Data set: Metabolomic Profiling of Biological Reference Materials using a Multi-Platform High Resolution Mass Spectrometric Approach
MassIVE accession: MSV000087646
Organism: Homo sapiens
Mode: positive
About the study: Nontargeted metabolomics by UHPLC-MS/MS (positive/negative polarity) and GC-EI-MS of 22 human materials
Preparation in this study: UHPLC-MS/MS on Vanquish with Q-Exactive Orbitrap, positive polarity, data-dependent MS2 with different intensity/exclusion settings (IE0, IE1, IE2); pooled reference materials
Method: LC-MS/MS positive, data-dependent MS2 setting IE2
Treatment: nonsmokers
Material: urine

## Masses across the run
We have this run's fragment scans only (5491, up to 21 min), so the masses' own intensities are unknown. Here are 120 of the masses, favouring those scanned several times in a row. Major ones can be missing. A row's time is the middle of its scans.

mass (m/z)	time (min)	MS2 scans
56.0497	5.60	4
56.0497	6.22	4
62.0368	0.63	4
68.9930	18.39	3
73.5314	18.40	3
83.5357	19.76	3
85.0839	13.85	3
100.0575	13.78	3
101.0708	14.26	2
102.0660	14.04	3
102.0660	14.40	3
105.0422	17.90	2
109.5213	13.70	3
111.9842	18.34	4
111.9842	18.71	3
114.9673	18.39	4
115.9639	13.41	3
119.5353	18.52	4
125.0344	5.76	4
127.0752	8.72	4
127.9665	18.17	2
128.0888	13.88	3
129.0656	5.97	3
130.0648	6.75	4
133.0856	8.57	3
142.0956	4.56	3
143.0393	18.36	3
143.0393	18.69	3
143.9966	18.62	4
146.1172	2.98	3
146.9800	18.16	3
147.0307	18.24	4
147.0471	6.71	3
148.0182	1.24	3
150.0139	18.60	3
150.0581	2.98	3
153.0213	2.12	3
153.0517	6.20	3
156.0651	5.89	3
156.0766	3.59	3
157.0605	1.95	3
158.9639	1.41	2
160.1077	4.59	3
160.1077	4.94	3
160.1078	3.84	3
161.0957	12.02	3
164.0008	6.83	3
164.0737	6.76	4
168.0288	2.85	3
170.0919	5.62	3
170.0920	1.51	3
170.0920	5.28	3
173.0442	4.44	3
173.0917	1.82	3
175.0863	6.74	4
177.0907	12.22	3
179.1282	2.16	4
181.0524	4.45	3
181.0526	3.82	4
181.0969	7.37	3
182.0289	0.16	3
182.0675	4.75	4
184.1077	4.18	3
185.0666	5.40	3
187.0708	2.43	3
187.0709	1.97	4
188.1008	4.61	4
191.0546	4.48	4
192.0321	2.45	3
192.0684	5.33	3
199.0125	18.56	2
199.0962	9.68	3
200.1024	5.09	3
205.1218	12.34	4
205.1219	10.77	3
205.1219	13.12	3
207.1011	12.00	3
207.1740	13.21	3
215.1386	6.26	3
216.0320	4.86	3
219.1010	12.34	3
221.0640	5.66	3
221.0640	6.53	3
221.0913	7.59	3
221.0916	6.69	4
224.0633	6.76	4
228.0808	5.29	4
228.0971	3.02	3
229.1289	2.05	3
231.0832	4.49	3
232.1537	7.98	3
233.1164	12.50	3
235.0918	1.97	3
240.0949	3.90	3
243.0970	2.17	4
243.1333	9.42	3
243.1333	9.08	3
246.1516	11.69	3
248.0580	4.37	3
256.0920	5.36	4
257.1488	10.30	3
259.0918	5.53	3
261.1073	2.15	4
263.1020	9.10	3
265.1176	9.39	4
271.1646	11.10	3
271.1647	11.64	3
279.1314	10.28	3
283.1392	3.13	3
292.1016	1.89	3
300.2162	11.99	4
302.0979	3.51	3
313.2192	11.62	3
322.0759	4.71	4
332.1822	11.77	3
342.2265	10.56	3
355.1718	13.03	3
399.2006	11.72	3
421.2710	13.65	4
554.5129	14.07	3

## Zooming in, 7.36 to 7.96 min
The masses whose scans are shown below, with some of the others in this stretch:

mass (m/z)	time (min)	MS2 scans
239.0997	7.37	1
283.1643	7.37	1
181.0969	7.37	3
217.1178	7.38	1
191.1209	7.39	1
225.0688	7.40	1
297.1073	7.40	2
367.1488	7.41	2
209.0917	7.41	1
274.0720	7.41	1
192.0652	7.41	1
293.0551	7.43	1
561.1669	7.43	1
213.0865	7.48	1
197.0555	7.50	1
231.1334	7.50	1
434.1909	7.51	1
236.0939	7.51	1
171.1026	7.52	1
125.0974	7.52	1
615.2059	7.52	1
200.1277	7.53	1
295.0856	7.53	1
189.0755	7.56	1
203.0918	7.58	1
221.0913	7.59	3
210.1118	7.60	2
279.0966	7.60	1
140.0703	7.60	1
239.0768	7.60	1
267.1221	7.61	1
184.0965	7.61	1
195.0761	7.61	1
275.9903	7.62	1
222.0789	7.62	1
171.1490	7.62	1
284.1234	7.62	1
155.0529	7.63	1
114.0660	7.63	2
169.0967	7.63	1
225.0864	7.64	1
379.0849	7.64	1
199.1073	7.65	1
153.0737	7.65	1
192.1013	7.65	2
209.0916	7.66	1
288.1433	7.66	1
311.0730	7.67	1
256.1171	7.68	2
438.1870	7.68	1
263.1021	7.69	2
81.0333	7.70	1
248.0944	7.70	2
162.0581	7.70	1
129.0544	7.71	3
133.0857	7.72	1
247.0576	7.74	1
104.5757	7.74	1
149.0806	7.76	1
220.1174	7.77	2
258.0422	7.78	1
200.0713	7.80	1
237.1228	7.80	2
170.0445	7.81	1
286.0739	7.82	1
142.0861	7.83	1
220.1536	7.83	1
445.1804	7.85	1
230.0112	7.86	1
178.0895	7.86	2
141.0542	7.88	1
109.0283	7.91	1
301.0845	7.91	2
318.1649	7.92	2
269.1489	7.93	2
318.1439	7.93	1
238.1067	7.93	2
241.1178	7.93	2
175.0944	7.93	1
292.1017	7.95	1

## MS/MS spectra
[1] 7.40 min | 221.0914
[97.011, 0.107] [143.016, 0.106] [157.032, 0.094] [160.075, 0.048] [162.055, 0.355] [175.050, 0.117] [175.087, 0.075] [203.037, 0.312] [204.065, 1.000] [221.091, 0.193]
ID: [M+H]+ of C11H12N2O3; a weak lead is 5-hydroxy-l-tryptophan, NC(Cc1c[nH]c2ccc(O)cc12)C(=O)O or something close to it. Estimated probability 0.52.
Annotated peaks: m/z 160.075 C10H10NO+ (CH3NO2 lost) | m/z 162.055 C9H8NO2+ (C2H5NO lost) | m/z 175.050 C9H7N2O2+ (C2H6O lost) | m/z 175.087 C10H11N2O+ (CH2O2 lost) | m/z 204.065 C11H10NO3+ (NH3 lost) | m/z 221.091 precursor
Possible structures for C11H12N2O3 [M+H]+ (probability): 5-hydroxy-l-tryptophan, NC(Cc1c[nH]c2ccc(O)cc12)C(=O)O 33% | NC(Cc1c[nH]c2cc(O)ccc12)C(=O)O 4% | 3-(2-amino-5-hydroxy-1H-indol-3-yl)propanoic acid, Nc1[nH]c2ccc(O)cc2c1CCC(=O)O 3% | none of these 60%

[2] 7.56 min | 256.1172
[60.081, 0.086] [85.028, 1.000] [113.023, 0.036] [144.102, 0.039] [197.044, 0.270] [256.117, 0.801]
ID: Ion formula C12H18NO5+; adduct and structure open. Estimated probability 0.99.
Annotated peaks: m/z 60.081 C3H10N+ | m/z 85.028 C4H5O2+ | m/z 197.044 C9H9O5+ (C3H9N lost) | m/z 256.117 precursor

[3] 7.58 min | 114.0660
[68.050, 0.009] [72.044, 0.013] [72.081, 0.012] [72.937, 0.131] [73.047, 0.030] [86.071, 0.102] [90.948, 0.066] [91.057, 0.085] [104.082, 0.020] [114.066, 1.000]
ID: Best ion formula, uncertain: C4H8N3O+. The call may need more than this one scan.

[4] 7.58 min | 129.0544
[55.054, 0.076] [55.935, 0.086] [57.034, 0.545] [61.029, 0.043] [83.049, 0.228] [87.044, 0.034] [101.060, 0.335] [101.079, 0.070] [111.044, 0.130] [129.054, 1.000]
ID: Ion formula C6H9O3+; adduct and structure open. Estimated probability 0.99.
Annotated peaks: m/z 55.054 C4H7+ (C2H2O3 lost) | m/z 57.034 C3H5O+ (C3H4O2 lost) | m/z 61.029 C2H5O2+ (C4H4O lost) | m/z 83.049 C5H7O+ (CH2O2 lost) | m/z 87.044 C4H7O2+ (C2H2O lost) | m/z 101.060 C5H9O2+ (CO lost) | m/z 111.044 C6H7O2+ (H2O lost) | m/z 129.054 precursor

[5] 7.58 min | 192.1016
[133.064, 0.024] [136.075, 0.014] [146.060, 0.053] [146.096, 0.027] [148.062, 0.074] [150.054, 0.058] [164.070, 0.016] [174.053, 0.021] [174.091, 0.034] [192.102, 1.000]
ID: Ion formula C11H14NO2+; adduct and structure open. Estimated probability 0.94.
Annotated peaks: m/z 133.064 C9H9O+ (C2H5NO lost) | m/z 136.075 C8H10NO+ (C3H4O lost) | m/z 146.060 C9H8NO+ (C2H6O lost) | m/z 146.096 C10H12N+ (CH2O2 lost) | m/z 150.054 C8H8NO2+ (C3H6 lost) | m/z 164.070 C9H10NO2+ (C2H4 lost) | m/z 174.091 C11H12NO+ (H2O lost) | m/z 192.102 precursor

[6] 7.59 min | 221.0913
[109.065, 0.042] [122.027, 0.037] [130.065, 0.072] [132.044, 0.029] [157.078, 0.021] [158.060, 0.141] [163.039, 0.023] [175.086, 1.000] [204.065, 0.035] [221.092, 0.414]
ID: Ion formula C11H13N2O3+; adduct and structure open. Estimated probability 1.00.
Annotated peaks: m/z 109.065 C7H9O+ | m/z 130.065 C9H8N+ (C2H5NO3 lost) | m/z 158.060 C10H8NO+ (CH5NO2 lost) | m/z 175.086 C10H11N2O+ (CH2O2 lost) | m/z 221.092 precursor

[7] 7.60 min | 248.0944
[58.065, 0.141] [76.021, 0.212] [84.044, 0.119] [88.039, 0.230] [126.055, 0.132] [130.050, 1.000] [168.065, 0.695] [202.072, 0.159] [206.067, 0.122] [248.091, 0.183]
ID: Ion C10H18NO4S+, likely [M+H]+ of C10H17NO4S; structure open. Estimated probability 0.77.
Annotated peaks: m/z 58.065 C3H8N+ | m/z 76.021 C2H6NS+ | m/z 84.044 C4H6NO+ | m/z 88.039 C3H6NO2+ | m/z 126.055 C6H8NO2+ | m/z 130.050 C5H8NO3+ | m/z 168.065 C8H10NO3+

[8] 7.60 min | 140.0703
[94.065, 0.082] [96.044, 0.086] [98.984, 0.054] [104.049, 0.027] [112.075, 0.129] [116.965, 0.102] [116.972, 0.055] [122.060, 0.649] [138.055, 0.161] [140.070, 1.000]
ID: Ion formula C7H10NO2+; adduct and structure open. Estimated probability 1.00.
Annotated peaks: m/z 94.065 C6H8N+ (CH2O2 lost) | m/z 96.044 C5H6NO+ (C2H4O lost) | m/z 104.049 C7H6N+ (2 H2O lost) | m/z 112.075 C6H10NO+ (CO lost) | m/z 122.060 C7H8NO+ (H2O lost) | m/z 140.070 precursor

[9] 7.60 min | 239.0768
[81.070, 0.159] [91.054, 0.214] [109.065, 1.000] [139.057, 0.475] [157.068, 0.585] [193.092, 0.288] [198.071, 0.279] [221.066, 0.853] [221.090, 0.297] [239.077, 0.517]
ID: Best ion formula, uncertain: C9H11N4O4+. Estimated probability 0.60.
Annotated peaks: m/z 81.070 C6H9+ | m/z 91.054 C7H7+ | m/z 109.065 C7H9O+ | m/z 221.066 C9H9N4O3+ (H2O lost) | m/z 239.077 precursor

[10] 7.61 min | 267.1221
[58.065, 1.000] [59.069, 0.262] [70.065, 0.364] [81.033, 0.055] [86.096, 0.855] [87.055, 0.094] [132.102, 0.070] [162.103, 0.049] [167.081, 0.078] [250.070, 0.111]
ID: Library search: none. Formula: undetermined. Fragments with one fitting formula: 132.102 C6H14NO2+, 87.055 C3H7N2O+, 86.096 C5H12N+, 81.033 C5H5O+, 70.065 C4H8N+, 58.065 C3H8N+.

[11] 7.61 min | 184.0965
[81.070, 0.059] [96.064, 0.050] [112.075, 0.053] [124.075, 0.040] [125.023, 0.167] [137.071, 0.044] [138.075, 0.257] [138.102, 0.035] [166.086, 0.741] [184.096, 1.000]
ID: Ion C9H14NO3+, likely [M+H]+ of C9H13NO3; structure open. Estimated probability 0.88.
Annotated peaks: m/z 81.070 C6H9+ | m/z 112.075 C6H10NO+ (C3H4O2 lost) | m/z 124.075 C7H10NO+ (C2H4O2 lost) | m/z 125.023 C6H5O3+ (C3H9N lost) | m/z 166.086 C9H12NO2+ (H2O lost) | m/z 184.096 precursor
Possible structures for C9H13NO3 [M+H]+ (probability): Epinephrine, CNCC(O)c1ccc(O)c(O)c1 12% | none of these 88%

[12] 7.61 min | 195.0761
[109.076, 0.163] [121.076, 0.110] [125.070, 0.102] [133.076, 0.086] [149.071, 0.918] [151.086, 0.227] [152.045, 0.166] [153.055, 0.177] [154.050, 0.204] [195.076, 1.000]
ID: Ion formula C9H11N2O3+; adduct and structure open. Estimated probability 1.00.
Annotated peaks: m/z 109.076 C6H9N2+ (C3H2O3 lost) | m/z 121.076 C7H9N2+ (C2H2O3 lost) | m/z 125.070 C6H9N2O+ (C3H2O2 lost) | m/z 133.076 C8H9N2+ (CH2O3 lost) | m/z 149.071 C8H9N2O+ (CH2O2 lost) | m/z 151.086 C8H11N2O+ (CO2 lost) | m/z 153.055 C8H9O3+ (CH2N2 lost) | m/z 154.050 C7H8NO3+ (C2H3N lost) | m/z 195.076 precursor

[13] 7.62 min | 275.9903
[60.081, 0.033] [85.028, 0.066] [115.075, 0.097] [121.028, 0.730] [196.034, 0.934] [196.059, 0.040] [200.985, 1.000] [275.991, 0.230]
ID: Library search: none. Formula: undetermined. Neutral losses: SO3 to 196.034. Fragments with one fitting formula: 85.028 C4H5O2+.

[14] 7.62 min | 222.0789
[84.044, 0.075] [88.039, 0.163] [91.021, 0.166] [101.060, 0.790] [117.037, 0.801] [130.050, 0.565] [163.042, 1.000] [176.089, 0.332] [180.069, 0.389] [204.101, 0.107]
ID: [M+H]+ of C8H15NO4S; best candidate, uncertain: N-Acetyl-S- (3-hydroxypropyl)-cysteine, CC(=O)NC(CSCCCO)C(=O)O. Estimated probability 0.55.
Annotated peaks: m/z 84.044 C4H6NO+ | m/z 88.039 C3H6NO2+ | m/z 91.021 C3H7OS+ | m/z 101.060 C5H9O2+ | m/z 117.037 C5H9OS+ | m/z 130.050 C5H8NO3+ (C3H8OS lost) | m/z 163.042 C6H11O3S+ (C2H5NO lost) | m/z 180.069 C6H14NO3S+ (C2H2O lost)
Possible structures for C8H15NO4S [M+H]+ (probability): N-Acetyl-S- (3-hydroxypropyl)-cysteine, CC(=O)NC(CSCCCO)C(=O)O 55% | N-Acetyl-S-(2-hydroxypropyl)-cysteine, CC(=O)NC(CSCC(C)O)C(=O)O 3% | none of these 42%

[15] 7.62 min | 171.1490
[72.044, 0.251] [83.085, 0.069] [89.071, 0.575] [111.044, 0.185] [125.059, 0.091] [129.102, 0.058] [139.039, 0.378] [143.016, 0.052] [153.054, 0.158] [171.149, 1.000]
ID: Ion C9H19N2O+, likely [M+H]+ of C9H18N2O; structure open. Estimated probability 0.90.
Annotated peaks: m/z 72.044 C3H6NO+ (C6H13N lost) | m/z 83.085 C6H11+ (C3H8N2O lost) | m/z 89.071 C3H9N2O+ (C6H10 lost) | m/z 129.102 C6H13N2O+ (C3H6 lost) | m/z 171.149 precursor

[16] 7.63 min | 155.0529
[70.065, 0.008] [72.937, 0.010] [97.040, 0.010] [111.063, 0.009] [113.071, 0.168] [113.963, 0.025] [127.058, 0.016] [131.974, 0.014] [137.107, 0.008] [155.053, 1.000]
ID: Best ion formula, uncertain: C7H8NO3+. What was isolated is the M+1 isotope of that ion.

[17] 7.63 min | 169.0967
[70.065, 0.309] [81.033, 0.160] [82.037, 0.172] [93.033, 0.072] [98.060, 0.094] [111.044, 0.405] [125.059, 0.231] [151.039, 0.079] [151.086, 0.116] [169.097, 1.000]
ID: Ion C8H13N2O2+, likely [M+H]+ of C8H12N2O2; structure open. Estimated probability 0.79.
Annotated peaks: m/z 70.065 C4H8N+ (C4H5NO2 lost) | m/z 81.033 C5H5O+ (C3H8N2O lost) | m/z 93.033 C6H5O+ (C2H8N2O lost) | m/z 98.060 C5H8NO+ (C3H5NO lost) | m/z 111.044 C6H7O2+ (C2H6N2 lost) | m/z 125.059 C7H9O2+ (CH4N2 lost) | m/z 151.086 C8H11N2O+ (H2O lost) | m/z 169.097 precursor

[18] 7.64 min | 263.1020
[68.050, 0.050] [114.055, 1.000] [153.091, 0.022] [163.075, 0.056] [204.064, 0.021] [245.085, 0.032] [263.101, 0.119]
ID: Ion C13H15N2O4+, likely [M+H]+ of C13H14N2O4; structure open. Estimated probability 0.87.
Annotated peaks: m/z 68.050 C4H6N+ | m/z 114.055 C5H8NO2+ | m/z 163.075 C10H11O2+ | m/z 263.101 precursor

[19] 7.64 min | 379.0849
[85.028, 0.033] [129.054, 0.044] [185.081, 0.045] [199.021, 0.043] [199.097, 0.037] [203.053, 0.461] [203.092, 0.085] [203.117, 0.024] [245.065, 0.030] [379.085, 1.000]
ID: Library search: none. Formula: undetermined. Neutral losses: C6H8O6 to 203.053. Fragments with one fitting formula: 129.054 C6H9O3+, 85.028 C4H5O2+.

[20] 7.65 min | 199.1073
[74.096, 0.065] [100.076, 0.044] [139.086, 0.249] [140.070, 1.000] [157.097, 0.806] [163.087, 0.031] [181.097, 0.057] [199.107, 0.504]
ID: Ion C9H15N2O3+, likely [M+H]+ of C9H14N2O3; structure open. Estimated probability 0.86.
Annotated peaks: m/z 74.096 C4H12N+ | m/z 100.076 C5H10NO+ (C4H5NO2 lost) | m/z 139.086 C7H11N2O+ (C2H4O2 lost) | m/z 140.070 C7H10NO2+ (C2H5NO lost) | m/z 157.097 C7H13N2O2+ (C2H2O lost) | m/z 181.097 C9H13N2O2+ (H2O lost) | m/z 199.107 precursor

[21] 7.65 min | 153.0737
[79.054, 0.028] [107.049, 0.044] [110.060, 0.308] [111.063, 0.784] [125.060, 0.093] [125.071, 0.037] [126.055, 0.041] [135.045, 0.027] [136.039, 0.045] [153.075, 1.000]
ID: Ion formula C8H10NO2+; adduct and structure open. What was isolated is the M+1 isotope of that ion.

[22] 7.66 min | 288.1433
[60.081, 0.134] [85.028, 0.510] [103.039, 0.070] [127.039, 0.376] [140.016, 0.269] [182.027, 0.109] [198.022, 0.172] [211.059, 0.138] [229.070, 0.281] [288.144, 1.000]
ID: Ion C13H22NO6+, likely [M+H]+ of C13H21NO6; structure open. Estimated probability 0.89. Likely class: Fatty Acyls.
Annotated peaks: m/z 60.081 C3H10N+ | m/z 85.028 C4H5O2+ | m/z 103.039 C4H7O3+ | m/z 127.039 C6H7O3+ | m/z 211.059 C10H11O5+ | m/z 229.070 C10H13O6+ (C3H9N lost) | m/z 288.144 precursor

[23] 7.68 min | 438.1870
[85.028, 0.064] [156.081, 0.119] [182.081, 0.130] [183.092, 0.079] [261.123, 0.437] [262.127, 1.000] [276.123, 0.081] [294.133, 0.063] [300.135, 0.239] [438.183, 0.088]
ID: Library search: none. Ranked ion formulas (unconfirmed): C20H28N3O8+, score 0.13. Fragments with one fitting formula: 156.081 C11H10N+, 85.028 C4H5O2+.

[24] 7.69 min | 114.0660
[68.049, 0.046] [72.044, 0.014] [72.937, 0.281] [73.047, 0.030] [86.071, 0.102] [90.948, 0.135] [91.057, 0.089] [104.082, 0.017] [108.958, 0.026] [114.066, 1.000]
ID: Best ion formula, uncertain: C4H8N3O+. The call may need more than this one scan.

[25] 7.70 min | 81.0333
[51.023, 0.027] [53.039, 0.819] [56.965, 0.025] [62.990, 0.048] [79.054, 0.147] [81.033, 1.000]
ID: Ion formula C5H5O+; adduct and structure open. Estimated probability 0.97.
Annotated peaks: m/z 53.039 C4H5+ (CO lost) | m/z 81.033 precursor

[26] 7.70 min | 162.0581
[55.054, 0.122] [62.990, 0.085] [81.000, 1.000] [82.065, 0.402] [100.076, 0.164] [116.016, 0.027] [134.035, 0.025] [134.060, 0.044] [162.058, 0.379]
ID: Ion formula C6H12NO2S+; adduct and structure open. Estimated probability 1.00.
Annotated peaks: m/z 55.054 C4H7+ | m/z 62.990 CH3OS+ (C5H9NO lost) | m/z 81.000 CH5O2S+ (C5H7N lost) | m/z 82.065 C5H8N+ (CH4O2S lost) | m/z 100.076 C5H10NO+ (CH2OS lost) | m/z 162.058 precursor

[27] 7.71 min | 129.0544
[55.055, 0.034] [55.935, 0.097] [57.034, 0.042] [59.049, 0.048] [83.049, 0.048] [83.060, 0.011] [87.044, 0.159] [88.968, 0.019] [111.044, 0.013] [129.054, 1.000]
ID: Ion formula C6H9O3+; adduct and structure open. Estimated probability 1.00.
Annotated peaks: m/z 55.055 C4H7+ (C2H2O3 lost) | m/z 57.034 C3H5O+ (C3H4O2 lost) | m/z 59.049 C3H7O+ (C3H2O2 lost) | m/z 83.049 C5H7O+ (CH2O2 lost) | m/z 87.044 C4H7O2+ (C2H2O lost) | m/z 111.044 C6H7O2+ (H2O lost) | m/z 129.054 precursor

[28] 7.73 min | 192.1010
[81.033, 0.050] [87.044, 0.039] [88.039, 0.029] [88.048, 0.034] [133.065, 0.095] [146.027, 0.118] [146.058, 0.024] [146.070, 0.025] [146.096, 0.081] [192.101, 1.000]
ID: Best ion formula, uncertain: C11H14NO2+. A better scan would help confirm this. Estimated probability 0.87.
Annotated peaks: m/z 81.033 C5H5O+ | m/z 87.044 C4H7O2+ | m/z 88.039 C3H6NO2+ | m/z 133.065 C9H9O+ (C2H5NO lost) | m/z 146.096 C10H12N+ (CH2O2 lost) | m/z 192.101 precursor

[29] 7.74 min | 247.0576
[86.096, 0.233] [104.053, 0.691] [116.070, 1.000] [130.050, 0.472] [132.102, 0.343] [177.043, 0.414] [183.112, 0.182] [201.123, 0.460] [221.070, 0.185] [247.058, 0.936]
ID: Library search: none. Formula: undetermined. Fragments with one fitting formula: 130.050 C5H8NO3+, 116.070 C5H10NO2+, 86.096 C5H12N+.

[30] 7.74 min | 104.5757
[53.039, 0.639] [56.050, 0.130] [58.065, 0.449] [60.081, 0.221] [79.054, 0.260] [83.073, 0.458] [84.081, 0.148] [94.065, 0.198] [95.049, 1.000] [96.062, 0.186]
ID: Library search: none. Formula: undetermined.

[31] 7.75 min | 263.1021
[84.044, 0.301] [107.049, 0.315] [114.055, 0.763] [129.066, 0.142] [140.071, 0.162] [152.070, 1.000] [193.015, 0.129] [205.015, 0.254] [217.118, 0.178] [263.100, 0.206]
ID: Ion formula C13H15N2O4+; adduct and structure open. Estimated probability 1.00.
Annotated peaks: m/z 84.044 C4H6NO+ | m/z 107.049 C7H7O+ | m/z 114.055 C5H8NO2+ | m/z 129.066 C5H9N2O2+ | m/z 140.071 C7H10NO2+ | m/z 152.070 C8H10NO2+ | m/z 263.100 precursor

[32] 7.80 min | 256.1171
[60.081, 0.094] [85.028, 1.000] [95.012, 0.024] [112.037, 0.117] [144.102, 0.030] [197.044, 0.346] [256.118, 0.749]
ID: Ion formula C12H18NO5+; adduct and structure open. Estimated probability 0.99.
Annotated peaks: m/z 60.081 C3H10N+ | m/z 85.028 C4H5O2+ | m/z 197.044 C9H9O5+ (C3H9N lost) | m/z 256.118 precursor

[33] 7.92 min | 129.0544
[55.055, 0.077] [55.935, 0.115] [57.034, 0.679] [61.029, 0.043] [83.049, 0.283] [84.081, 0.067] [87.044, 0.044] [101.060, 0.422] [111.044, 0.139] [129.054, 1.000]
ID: Ion C6H9O3+, likely [M+H]+ of C6H8O3; structure open. Estimated probability 0.73.
Annotated peaks: m/z 55.055 C4H7+ (C2H2O3 lost) | m/z 57.034 C3H5O+ (C3H4O2 lost) | m/z 61.029 C2H5O2+ (C4H4O lost) | m/z 83.049 C5H7O+ (CH2O2 lost) | m/z 87.044 C4H7O2+ (C2H2O lost) | m/z 101.060 C5H9O2+ (CO lost) | m/z 111.044 C6H7O2+ (H2O lost) | m/z 129.054 precursor

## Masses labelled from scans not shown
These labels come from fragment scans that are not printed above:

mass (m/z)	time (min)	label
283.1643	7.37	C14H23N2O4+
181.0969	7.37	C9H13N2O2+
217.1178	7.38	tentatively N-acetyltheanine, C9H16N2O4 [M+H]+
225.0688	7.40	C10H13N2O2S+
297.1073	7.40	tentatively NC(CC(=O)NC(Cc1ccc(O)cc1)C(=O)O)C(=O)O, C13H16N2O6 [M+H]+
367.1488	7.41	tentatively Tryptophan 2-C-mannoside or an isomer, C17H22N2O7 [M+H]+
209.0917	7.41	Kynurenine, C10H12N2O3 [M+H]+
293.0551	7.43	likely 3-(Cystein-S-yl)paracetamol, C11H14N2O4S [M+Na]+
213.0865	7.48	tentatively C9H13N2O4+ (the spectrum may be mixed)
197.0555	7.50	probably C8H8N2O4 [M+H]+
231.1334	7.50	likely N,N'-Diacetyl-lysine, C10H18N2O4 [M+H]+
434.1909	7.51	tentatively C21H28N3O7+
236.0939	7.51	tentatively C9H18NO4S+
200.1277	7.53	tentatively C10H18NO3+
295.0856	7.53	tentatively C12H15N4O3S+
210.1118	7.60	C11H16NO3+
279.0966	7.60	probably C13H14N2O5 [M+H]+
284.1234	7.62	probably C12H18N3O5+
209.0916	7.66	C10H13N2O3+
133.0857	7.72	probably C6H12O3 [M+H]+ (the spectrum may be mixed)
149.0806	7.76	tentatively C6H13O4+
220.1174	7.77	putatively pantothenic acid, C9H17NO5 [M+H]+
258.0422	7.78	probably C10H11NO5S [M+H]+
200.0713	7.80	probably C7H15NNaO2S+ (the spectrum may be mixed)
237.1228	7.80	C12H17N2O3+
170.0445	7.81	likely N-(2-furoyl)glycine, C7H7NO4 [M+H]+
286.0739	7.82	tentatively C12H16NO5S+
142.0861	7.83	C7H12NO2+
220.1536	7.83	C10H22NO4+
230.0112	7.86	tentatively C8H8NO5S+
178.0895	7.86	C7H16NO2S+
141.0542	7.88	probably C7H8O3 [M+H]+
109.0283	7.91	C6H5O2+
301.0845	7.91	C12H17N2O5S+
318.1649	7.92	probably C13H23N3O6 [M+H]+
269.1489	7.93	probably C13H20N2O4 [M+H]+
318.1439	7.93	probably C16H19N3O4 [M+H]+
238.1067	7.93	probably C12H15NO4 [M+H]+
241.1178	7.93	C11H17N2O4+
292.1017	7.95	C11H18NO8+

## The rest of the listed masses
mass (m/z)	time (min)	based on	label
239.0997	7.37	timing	probably [M+Na]+ of the molecule that gives 217.1178 (tentatively N-acetyltheanine)
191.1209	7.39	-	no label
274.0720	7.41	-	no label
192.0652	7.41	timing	probably [M+H-NH3]+ of the molecule that gives 209.0917 (Kynurenine)
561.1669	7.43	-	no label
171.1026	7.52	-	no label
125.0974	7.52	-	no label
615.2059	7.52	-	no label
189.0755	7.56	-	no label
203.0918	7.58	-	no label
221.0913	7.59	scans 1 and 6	tentatively 5-hydroxy-l-tryptophan or an isomer, C11H12N2O3 [M+H]+
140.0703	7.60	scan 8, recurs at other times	C7H10NO2+ (perhaps background, or a peak's tail)
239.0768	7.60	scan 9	tentatively C9H11N4O4+
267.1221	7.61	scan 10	no label
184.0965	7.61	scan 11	probably C9H13NO3 [M+H]+
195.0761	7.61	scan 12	C9H11N2O3+
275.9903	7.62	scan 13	no label
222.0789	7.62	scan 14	tentatively N-Acetyl-S- (3-hydroxypropyl)-cysteine, C8H15NO4S [M+H]+
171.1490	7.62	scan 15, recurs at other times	probably C9H18N2O [M+H]+ (perhaps background, or a peak's tail)
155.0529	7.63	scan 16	perhaps an isotope peak of C7H8NO3+
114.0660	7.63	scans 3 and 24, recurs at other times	tentatively C4H8N3O+ (perhaps background, or a peak's tail)
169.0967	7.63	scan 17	probably C8H12N2O2 [M+H]+
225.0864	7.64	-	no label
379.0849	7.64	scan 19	no label
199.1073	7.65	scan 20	probably C9H14N2O3 [M+H]+
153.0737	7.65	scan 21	perhaps an isotope peak of C8H10NO2+
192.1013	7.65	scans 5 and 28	C11H14NO2+
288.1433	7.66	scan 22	probably C13H21NO6 [M+H]+
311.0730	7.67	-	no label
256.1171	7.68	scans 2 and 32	C12H18NO5+
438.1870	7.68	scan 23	no label
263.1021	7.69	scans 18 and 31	probably C13H14N2O4 [M+H]+
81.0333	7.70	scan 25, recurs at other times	C5H5O+ (perhaps background, or a peak's tail)
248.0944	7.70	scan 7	probably C10H17NO4S [M+H]+
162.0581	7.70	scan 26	C6H12NO2S+
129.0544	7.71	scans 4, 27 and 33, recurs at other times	probably C6H8O3 [M+H]+ (perhaps background, or a peak's tail)
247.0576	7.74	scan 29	no label
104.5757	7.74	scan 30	no label
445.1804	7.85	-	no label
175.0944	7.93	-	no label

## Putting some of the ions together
- At 7.38 min, 2 masses probably come from one molecule, tentatively N-acetyltheanine (C9H16N2O4): 217.1178 [M+H]+ and 239.0997 [M+Na]+.
- At 7.41 min, 2 masses probably come from one molecule, Kynurenine (C10H12N2O3): 209.0917 [M+H]+ and 192.0652 [M+H-NH3]+.